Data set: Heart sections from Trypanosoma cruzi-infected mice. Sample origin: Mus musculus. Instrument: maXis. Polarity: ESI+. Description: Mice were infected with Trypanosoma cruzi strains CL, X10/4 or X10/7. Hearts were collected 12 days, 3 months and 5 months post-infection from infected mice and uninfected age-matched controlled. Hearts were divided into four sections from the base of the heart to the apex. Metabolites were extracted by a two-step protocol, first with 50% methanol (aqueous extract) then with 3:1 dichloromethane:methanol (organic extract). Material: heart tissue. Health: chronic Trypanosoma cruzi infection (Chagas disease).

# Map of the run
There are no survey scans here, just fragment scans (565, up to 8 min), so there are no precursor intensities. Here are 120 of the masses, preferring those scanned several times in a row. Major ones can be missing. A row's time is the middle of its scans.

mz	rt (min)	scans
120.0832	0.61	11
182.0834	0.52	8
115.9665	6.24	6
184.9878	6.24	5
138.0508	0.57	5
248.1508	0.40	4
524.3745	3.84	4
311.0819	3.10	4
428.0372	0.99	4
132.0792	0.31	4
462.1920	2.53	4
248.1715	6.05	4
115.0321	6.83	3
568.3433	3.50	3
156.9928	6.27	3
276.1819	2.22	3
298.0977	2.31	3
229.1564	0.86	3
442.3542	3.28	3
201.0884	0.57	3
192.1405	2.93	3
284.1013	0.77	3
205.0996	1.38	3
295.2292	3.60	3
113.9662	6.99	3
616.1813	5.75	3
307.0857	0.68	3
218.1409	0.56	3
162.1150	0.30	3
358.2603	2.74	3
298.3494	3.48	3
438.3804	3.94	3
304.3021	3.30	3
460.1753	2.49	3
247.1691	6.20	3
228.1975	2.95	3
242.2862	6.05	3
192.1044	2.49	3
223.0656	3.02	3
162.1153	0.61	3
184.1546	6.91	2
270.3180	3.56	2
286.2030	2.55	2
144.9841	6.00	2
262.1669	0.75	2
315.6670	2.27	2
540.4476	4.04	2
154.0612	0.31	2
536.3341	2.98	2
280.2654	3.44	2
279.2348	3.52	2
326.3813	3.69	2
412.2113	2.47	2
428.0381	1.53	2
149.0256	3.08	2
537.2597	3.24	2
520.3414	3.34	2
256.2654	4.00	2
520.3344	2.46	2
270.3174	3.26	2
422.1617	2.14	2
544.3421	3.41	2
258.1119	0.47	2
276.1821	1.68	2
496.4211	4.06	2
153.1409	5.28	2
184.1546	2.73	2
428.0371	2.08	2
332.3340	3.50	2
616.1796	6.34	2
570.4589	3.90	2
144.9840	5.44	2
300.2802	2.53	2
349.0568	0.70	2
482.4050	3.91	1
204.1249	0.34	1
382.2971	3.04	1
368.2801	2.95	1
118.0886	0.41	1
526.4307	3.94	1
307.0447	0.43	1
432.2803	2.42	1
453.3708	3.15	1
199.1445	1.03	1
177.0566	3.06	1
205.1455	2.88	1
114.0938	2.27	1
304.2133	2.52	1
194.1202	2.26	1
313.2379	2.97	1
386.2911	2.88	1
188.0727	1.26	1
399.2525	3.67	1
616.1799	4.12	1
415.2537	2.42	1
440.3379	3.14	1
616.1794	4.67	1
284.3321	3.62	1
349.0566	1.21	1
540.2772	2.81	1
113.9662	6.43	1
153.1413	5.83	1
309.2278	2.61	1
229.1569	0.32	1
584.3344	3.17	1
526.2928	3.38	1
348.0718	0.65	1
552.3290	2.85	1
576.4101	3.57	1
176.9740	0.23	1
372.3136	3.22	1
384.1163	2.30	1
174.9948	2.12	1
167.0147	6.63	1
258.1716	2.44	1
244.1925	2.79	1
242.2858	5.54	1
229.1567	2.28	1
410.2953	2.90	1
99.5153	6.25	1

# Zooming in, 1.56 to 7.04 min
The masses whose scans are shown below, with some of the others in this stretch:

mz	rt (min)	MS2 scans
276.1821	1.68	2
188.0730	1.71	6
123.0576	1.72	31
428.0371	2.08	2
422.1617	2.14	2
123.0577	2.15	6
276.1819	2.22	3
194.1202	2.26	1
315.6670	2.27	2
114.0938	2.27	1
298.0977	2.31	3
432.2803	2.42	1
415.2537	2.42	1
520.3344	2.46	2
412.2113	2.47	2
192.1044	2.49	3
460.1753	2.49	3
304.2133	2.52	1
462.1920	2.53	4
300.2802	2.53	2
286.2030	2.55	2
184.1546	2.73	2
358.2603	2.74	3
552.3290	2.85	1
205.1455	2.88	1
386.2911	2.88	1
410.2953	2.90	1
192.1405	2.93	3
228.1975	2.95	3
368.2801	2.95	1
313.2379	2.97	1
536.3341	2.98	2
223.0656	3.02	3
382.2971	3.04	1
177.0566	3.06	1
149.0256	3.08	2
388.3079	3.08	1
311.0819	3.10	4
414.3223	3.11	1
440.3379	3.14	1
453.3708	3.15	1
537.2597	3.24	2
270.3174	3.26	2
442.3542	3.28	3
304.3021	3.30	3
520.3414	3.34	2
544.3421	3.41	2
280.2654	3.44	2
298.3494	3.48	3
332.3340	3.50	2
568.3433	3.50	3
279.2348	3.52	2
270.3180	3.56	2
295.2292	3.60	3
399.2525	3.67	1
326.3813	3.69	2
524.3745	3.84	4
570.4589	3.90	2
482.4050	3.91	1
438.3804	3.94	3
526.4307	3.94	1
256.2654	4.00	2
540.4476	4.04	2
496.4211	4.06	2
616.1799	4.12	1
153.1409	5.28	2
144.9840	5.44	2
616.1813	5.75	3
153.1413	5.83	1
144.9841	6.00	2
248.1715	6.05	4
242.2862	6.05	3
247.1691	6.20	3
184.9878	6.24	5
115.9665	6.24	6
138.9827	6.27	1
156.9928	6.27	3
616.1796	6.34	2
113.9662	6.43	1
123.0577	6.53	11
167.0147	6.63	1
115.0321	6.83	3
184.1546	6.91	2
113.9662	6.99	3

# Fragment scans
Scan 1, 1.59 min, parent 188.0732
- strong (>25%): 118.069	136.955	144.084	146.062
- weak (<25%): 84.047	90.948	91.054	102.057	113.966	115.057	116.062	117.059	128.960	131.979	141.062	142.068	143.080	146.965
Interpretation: Neutral losses: C2H2O to 146.062, CO2 to 144.084, CH2O2 to 142.068. No formula scored well. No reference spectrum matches.

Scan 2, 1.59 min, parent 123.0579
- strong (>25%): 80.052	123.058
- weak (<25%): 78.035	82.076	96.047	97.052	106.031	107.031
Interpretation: Neutral losses: HCN to 96.047, HNCO to 80.052, CH3NO to 78.035. No formula scored well. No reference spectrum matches.

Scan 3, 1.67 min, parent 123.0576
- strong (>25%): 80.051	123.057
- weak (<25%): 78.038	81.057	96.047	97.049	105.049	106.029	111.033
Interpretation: Neutral losses: HCN to 96.047, HNCO to 80.051. No formula scored well. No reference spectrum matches.

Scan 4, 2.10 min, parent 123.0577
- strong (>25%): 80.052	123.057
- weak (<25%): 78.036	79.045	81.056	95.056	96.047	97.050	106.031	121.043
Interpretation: Neutral losses: HCN to 96.047, HNCO to 80.052, CH3NO to 78.036. No formula scored well. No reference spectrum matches.

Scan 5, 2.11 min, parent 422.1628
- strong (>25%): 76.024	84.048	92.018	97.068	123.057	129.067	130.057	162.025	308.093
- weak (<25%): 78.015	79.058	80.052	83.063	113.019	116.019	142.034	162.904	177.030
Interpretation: Best ion formula, uncertain: C16H28N3O8S+. A better scan would help confirm this.

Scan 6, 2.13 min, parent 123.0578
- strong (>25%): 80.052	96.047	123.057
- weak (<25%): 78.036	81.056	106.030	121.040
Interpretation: Neutral losses: HCN to 96.047, HNCO to 80.052, CH3NO to 78.036. No formula scored well. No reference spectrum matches.

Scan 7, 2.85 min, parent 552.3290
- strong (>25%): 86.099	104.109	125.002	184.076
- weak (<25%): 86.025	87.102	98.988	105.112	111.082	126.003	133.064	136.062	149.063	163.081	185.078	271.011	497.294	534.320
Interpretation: A weak lead: PC 18:1;O, C26H50NO9P, [M+H]+. Confidence 0.72.
Annotated peaks: 111.082 = C7H11O+; 133.064 = C9H9O+; 136.062 = C4H10NO4+; 184.076 = C12H10NO+; 534.320 = C26H49NO8P+ loss of H2O

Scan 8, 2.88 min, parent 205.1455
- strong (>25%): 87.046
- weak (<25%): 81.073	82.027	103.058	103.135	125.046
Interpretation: Best ion formula, uncertain: C10H21O4+. A better scan would help confirm this. Some main peaks are unassigned, so the spectrum may be mixed.

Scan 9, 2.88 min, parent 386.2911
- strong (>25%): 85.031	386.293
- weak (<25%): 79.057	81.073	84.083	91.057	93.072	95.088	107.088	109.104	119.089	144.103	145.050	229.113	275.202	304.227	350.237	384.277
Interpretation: Best ion formula, uncertain: C21H40NO5+. A better scan would help confirm this. Some main peaks are unassigned, so the spectrum may be mixed.

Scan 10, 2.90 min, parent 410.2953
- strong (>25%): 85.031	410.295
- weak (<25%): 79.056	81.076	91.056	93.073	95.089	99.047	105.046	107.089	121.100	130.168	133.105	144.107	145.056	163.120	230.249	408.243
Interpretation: No formula scored well. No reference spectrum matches.

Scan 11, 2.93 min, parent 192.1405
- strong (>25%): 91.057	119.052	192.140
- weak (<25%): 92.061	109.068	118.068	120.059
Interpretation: Best ion formula, uncertain: C12H18NO+. A better scan would help confirm this. Some main peaks are unassigned, so the spectrum may be mixed.

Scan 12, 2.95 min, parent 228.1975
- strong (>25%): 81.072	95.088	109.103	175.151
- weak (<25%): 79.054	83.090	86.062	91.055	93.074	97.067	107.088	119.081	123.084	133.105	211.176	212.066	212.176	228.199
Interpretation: Ion formula C13H26NO2+; adduct and structure open. A better scan would help confirm this. Some main peaks are unassigned, so the spectrum may be mixed.

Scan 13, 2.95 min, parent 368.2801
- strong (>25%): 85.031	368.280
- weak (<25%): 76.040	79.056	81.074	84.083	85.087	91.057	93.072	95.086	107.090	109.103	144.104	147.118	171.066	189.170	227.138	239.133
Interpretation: Ion formula C21H38NO4+; adduct and structure open. A better scan would help confirm this. Some main peaks are unassigned, so the spectrum may be mixed.

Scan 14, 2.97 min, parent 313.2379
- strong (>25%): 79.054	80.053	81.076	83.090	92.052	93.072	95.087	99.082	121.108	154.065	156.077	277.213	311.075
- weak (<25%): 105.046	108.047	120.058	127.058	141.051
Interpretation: Best ion formula, uncertain: C18H33O4+. Some main peaks are unassigned, so the spectrum may be mixed.

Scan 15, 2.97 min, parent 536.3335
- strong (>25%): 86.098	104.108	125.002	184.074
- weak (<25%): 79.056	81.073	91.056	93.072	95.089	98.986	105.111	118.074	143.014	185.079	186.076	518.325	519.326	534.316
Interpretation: Ion C26H51NO8P+, likely [M+H]+ of C26H50NO8P; structure open. Confidence 0.98. Class: Glycerophospholipids.
Annotated peaks: 104.108 = C5H14NO+; 518.325 = C26H49NO7P+ loss of H2O

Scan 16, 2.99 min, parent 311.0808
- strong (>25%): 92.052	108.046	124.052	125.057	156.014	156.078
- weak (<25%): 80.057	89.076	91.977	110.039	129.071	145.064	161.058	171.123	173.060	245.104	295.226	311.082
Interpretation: [M+H]+ of C12H14N4O4S; best candidate, uncertain: Sulfadimethoxine, COc1cc(NS(=O)(=O)c2ccc(N)cc2)nc(OC)n1. Confidence 0.69. Class: Benzene and substituted derivatives.
Annotated peaks: 92.052 = C3H10NS+; 125.057 = C2H9N2O4+; 129.071 = C10H9+; 156.078 = C6H10N3O2+; 245.104 = C12H13N4O2+ loss of H2O2S; 311.082 = C12H15N4O4S+ (precursor)
Chance of each structure for C12H14N4O4S [M+H]+: Sulfadimethoxine, COc1cc(NS(=O)(=O)c2ccc(N)cc2)nc(OC)n1 (0.69); sulphamoprine, COc1cc(OC)nc(NS(=O)(=O)c2ccc(N)cc2)n1 (0.21); Sulfadoxine, COc1ncnc(NS(=O)(=O)c2ccc(N)cc2)c1OC (0.05); not listed (0.05)

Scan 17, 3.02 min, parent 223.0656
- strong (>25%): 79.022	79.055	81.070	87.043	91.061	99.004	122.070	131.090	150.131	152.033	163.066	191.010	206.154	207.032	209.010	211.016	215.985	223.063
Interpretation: Best ion formula, uncertain: C9H19S3+. A better scan would help confirm this. Some main peaks are unassigned, so the spectrum may be mixed.

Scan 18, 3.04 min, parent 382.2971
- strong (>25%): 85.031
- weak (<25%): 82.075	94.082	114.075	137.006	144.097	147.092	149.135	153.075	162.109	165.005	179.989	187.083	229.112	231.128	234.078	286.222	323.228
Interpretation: Ion formula C22H40NO4+; adduct and structure open. A better scan would help confirm this. Some main peaks are unassigned, so the spectrum may be mixed.

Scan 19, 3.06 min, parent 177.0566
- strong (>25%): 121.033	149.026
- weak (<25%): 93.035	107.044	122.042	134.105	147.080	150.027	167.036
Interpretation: Best ion formula, uncertain: C10H9O3+. A better scan would help confirm this. Some main peaks are unassigned, so the spectrum may be mixed.

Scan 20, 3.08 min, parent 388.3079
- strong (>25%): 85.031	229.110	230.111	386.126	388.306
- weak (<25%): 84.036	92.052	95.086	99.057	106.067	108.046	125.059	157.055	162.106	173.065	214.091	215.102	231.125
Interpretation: Best ion formula, uncertain: C21H42NO5+. A better scan would help confirm this. Some main peaks are unassigned, so the spectrum may be mixed.

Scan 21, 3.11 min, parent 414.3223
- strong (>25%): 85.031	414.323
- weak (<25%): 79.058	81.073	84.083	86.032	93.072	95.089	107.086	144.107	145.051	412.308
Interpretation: Best ion formula, uncertain: C23H44NO5+. A better scan would help confirm this. Some main peaks are unassigned, so the spectrum may be mixed.

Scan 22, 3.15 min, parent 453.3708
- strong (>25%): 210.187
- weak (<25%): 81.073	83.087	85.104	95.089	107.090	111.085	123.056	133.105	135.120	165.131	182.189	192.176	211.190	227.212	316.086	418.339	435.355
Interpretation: Best ion formula, uncertain: C26H49N2O4+. A better scan would help confirm this. Confidence 0.83.
Annotated peaks: 123.056 = C6H7N2O+; 182.189 = C12H24N+; 192.176 = C13H22N+; 210.187 = C13H24NO+; 227.212 = C13H27N2O+; 435.355 = C26H47N2O3+ loss of H2O

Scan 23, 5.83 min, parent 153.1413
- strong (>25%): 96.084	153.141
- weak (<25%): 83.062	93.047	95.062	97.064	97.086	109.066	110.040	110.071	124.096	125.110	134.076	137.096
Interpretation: Neutral losses: C2H4 to 125.110. Small ions: 95.062 C5H7N2+. No formula scored well. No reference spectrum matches.

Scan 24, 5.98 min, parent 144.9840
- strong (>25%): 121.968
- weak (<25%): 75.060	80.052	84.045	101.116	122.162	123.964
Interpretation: Best ion formula, uncertain: C5H2N2NaS+. Some main peaks are unassigned, so the spectrum may be mixed.

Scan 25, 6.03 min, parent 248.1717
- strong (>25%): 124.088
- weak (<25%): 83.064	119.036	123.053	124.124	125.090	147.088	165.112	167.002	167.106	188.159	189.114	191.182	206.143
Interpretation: Best ion formula, uncertain: C12H19N6+. The selected precursor is its M+1 isotope peak. Confidence 0.60.

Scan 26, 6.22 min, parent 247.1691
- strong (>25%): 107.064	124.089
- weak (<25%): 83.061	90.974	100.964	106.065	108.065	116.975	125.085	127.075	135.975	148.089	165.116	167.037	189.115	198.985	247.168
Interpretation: Ion formula C12H19N6+; adduct and structure open. A better scan would help confirm this. Confidence 0.95.
Annotated peaks: 83.061 = C4H7N2+; 106.065 = C7H8N+; 124.089 = C6H10N3+; 189.115 = C10H13N4+ loss of C2H6N2; 247.168 = C12H19N6+ (precursor)

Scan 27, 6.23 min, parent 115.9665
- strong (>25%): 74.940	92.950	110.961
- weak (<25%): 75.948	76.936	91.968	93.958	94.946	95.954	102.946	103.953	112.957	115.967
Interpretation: Reads as inorganic or metal-containing ion. Confidence 0.80.

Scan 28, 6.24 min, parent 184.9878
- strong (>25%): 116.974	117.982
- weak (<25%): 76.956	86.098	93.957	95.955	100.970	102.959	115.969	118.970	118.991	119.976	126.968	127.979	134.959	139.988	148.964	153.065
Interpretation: Reads as inorganic or metal-containing ion. Confidence 0.80.

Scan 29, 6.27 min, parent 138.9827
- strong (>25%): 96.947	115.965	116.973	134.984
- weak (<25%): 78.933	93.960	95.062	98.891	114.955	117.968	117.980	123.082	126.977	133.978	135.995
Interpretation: Reads as inorganic or metal-containing ion. A better scan would help confirm this. Confidence 0.76.

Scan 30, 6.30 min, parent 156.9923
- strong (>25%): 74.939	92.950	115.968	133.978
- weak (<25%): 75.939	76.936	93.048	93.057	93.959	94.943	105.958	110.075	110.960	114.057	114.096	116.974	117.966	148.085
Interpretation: Reads as inorganic or metal-containing ion. Confidence 0.80.

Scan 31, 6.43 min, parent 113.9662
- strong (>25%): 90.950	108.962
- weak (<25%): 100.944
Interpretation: Reads as inorganic or metal-containing ion. A better scan would help confirm this. Confidence 0.77.

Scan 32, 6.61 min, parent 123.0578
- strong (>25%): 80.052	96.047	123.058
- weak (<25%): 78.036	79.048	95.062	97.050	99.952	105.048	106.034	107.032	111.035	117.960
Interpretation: Neutral losses: HCN to 96.047, HNCO to 80.052. No formula scored well. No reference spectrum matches.

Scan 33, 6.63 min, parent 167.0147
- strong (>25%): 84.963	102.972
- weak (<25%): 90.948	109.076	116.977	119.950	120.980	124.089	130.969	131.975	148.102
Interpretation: Reads as inorganic or metal-containing ion. Confidence 0.80.

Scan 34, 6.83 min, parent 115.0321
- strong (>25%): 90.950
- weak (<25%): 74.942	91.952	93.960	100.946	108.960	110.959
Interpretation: Reads as inorganic or metal-containing ion. Confidence 0.80.

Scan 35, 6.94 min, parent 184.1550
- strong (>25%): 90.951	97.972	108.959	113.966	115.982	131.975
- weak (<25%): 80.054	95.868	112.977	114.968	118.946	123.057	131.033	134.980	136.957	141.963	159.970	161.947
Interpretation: Reads as inorganic or metal-containing ion. Confidence 0.80.

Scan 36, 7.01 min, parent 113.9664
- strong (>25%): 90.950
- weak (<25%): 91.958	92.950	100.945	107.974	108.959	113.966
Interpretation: Reads as inorganic or metal-containing ion. A better scan would help confirm this. Confidence 0.75.

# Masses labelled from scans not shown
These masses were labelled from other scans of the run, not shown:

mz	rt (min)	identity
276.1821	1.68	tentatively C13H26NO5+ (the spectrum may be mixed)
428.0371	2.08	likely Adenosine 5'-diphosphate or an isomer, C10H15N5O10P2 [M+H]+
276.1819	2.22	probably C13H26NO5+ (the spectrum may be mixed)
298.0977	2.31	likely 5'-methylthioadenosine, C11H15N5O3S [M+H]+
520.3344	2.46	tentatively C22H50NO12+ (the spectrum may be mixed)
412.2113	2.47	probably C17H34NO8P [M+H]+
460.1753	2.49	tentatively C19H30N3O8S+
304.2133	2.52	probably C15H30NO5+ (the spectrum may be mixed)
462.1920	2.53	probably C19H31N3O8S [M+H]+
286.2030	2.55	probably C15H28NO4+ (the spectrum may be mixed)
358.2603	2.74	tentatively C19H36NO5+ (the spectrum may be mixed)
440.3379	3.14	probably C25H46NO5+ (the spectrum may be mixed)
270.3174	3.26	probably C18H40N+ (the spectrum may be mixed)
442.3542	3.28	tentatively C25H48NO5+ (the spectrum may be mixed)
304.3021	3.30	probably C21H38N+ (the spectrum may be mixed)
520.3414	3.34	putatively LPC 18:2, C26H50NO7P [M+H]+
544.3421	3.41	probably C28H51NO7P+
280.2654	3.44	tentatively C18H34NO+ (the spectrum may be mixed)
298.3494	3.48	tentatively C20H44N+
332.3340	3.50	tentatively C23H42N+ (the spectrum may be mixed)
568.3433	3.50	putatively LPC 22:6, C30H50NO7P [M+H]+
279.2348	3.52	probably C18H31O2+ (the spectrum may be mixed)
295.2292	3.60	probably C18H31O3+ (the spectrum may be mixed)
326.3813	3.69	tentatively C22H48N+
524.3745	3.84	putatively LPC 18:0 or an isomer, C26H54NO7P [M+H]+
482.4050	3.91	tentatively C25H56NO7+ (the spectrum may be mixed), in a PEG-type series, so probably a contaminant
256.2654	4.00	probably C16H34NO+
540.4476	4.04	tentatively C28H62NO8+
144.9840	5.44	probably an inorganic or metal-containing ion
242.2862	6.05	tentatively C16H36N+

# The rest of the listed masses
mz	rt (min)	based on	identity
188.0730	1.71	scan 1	no label
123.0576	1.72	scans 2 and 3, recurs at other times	no label (perhaps background, or a peak's tail)
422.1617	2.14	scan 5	tentatively C16H28N3O8S+
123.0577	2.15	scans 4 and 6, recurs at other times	no label (perhaps background, or a peak's tail)
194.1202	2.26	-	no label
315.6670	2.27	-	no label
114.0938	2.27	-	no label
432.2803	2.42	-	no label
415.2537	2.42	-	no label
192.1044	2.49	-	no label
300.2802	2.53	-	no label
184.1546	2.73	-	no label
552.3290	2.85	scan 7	tentatively PC 18:1;O, C26H50NO9P [M+H]+
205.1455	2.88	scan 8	tentatively C10H21O4+ (the spectrum may be mixed)
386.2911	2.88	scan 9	tentatively C21H40NO5+ (the spectrum may be mixed)
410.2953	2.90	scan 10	no label
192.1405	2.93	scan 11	tentatively C12H18NO+ (the spectrum may be mixed)
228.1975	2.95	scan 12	probably C13H26NO2+ (the spectrum may be mixed)
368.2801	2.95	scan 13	probably C21H38NO4+ (the spectrum may be mixed)
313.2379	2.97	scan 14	tentatively C18H33O4+ (the spectrum may be mixed)
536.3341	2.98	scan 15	probably C26H50NO8P [M+H]+
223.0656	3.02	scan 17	tentatively C9H19S3+ (the spectrum may be mixed)
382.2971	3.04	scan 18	probably C22H40NO4+ (the spectrum may be mixed)
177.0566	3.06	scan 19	tentatively C10H9O3+ (the spectrum may be mixed)
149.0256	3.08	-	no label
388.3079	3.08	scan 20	tentatively C21H42NO5+ (the spectrum may be mixed)
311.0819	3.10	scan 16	tentatively Sulfadimethoxine, C12H14N4O4S [M+H]+, often an added standard
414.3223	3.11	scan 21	tentatively C23H44NO5+ (the spectrum may be mixed)
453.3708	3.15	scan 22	tentatively C26H49N2O4+
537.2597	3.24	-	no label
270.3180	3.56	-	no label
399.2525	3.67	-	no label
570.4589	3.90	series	likely a PEG-type polymer or detergent, in a series with steps of C2H4O
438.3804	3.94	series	likely a PEG-type polymer or detergent, in a series with steps of C2H4O
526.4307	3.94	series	likely a PEG-type polymer or detergent, in a series with steps of C2H4O
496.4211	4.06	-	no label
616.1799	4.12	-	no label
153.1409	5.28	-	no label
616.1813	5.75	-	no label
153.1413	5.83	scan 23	no label
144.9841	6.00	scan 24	tentatively C5H2N2NaS+ (the spectrum may be mixed)
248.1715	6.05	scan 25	perhaps an isotope peak of C12H19N6+
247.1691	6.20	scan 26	probably C12H19N6+
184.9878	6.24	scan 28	probably an inorganic or metal-containing ion
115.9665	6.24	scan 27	probably an inorganic or metal-containing ion
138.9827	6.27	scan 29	probably an inorganic or metal-containing ion
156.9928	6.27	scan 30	probably an inorganic or metal-containing ion
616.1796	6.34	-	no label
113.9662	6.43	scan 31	probably an inorganic or metal-containing ion
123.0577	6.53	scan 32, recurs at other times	no label (perhaps background, or a peak's tail)
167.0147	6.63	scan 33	probably an inorganic or metal-containing ion
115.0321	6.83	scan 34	probably an inorganic or metal-containing ion
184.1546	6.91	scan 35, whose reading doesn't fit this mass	no label
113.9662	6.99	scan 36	probably an inorganic or metal-containing ion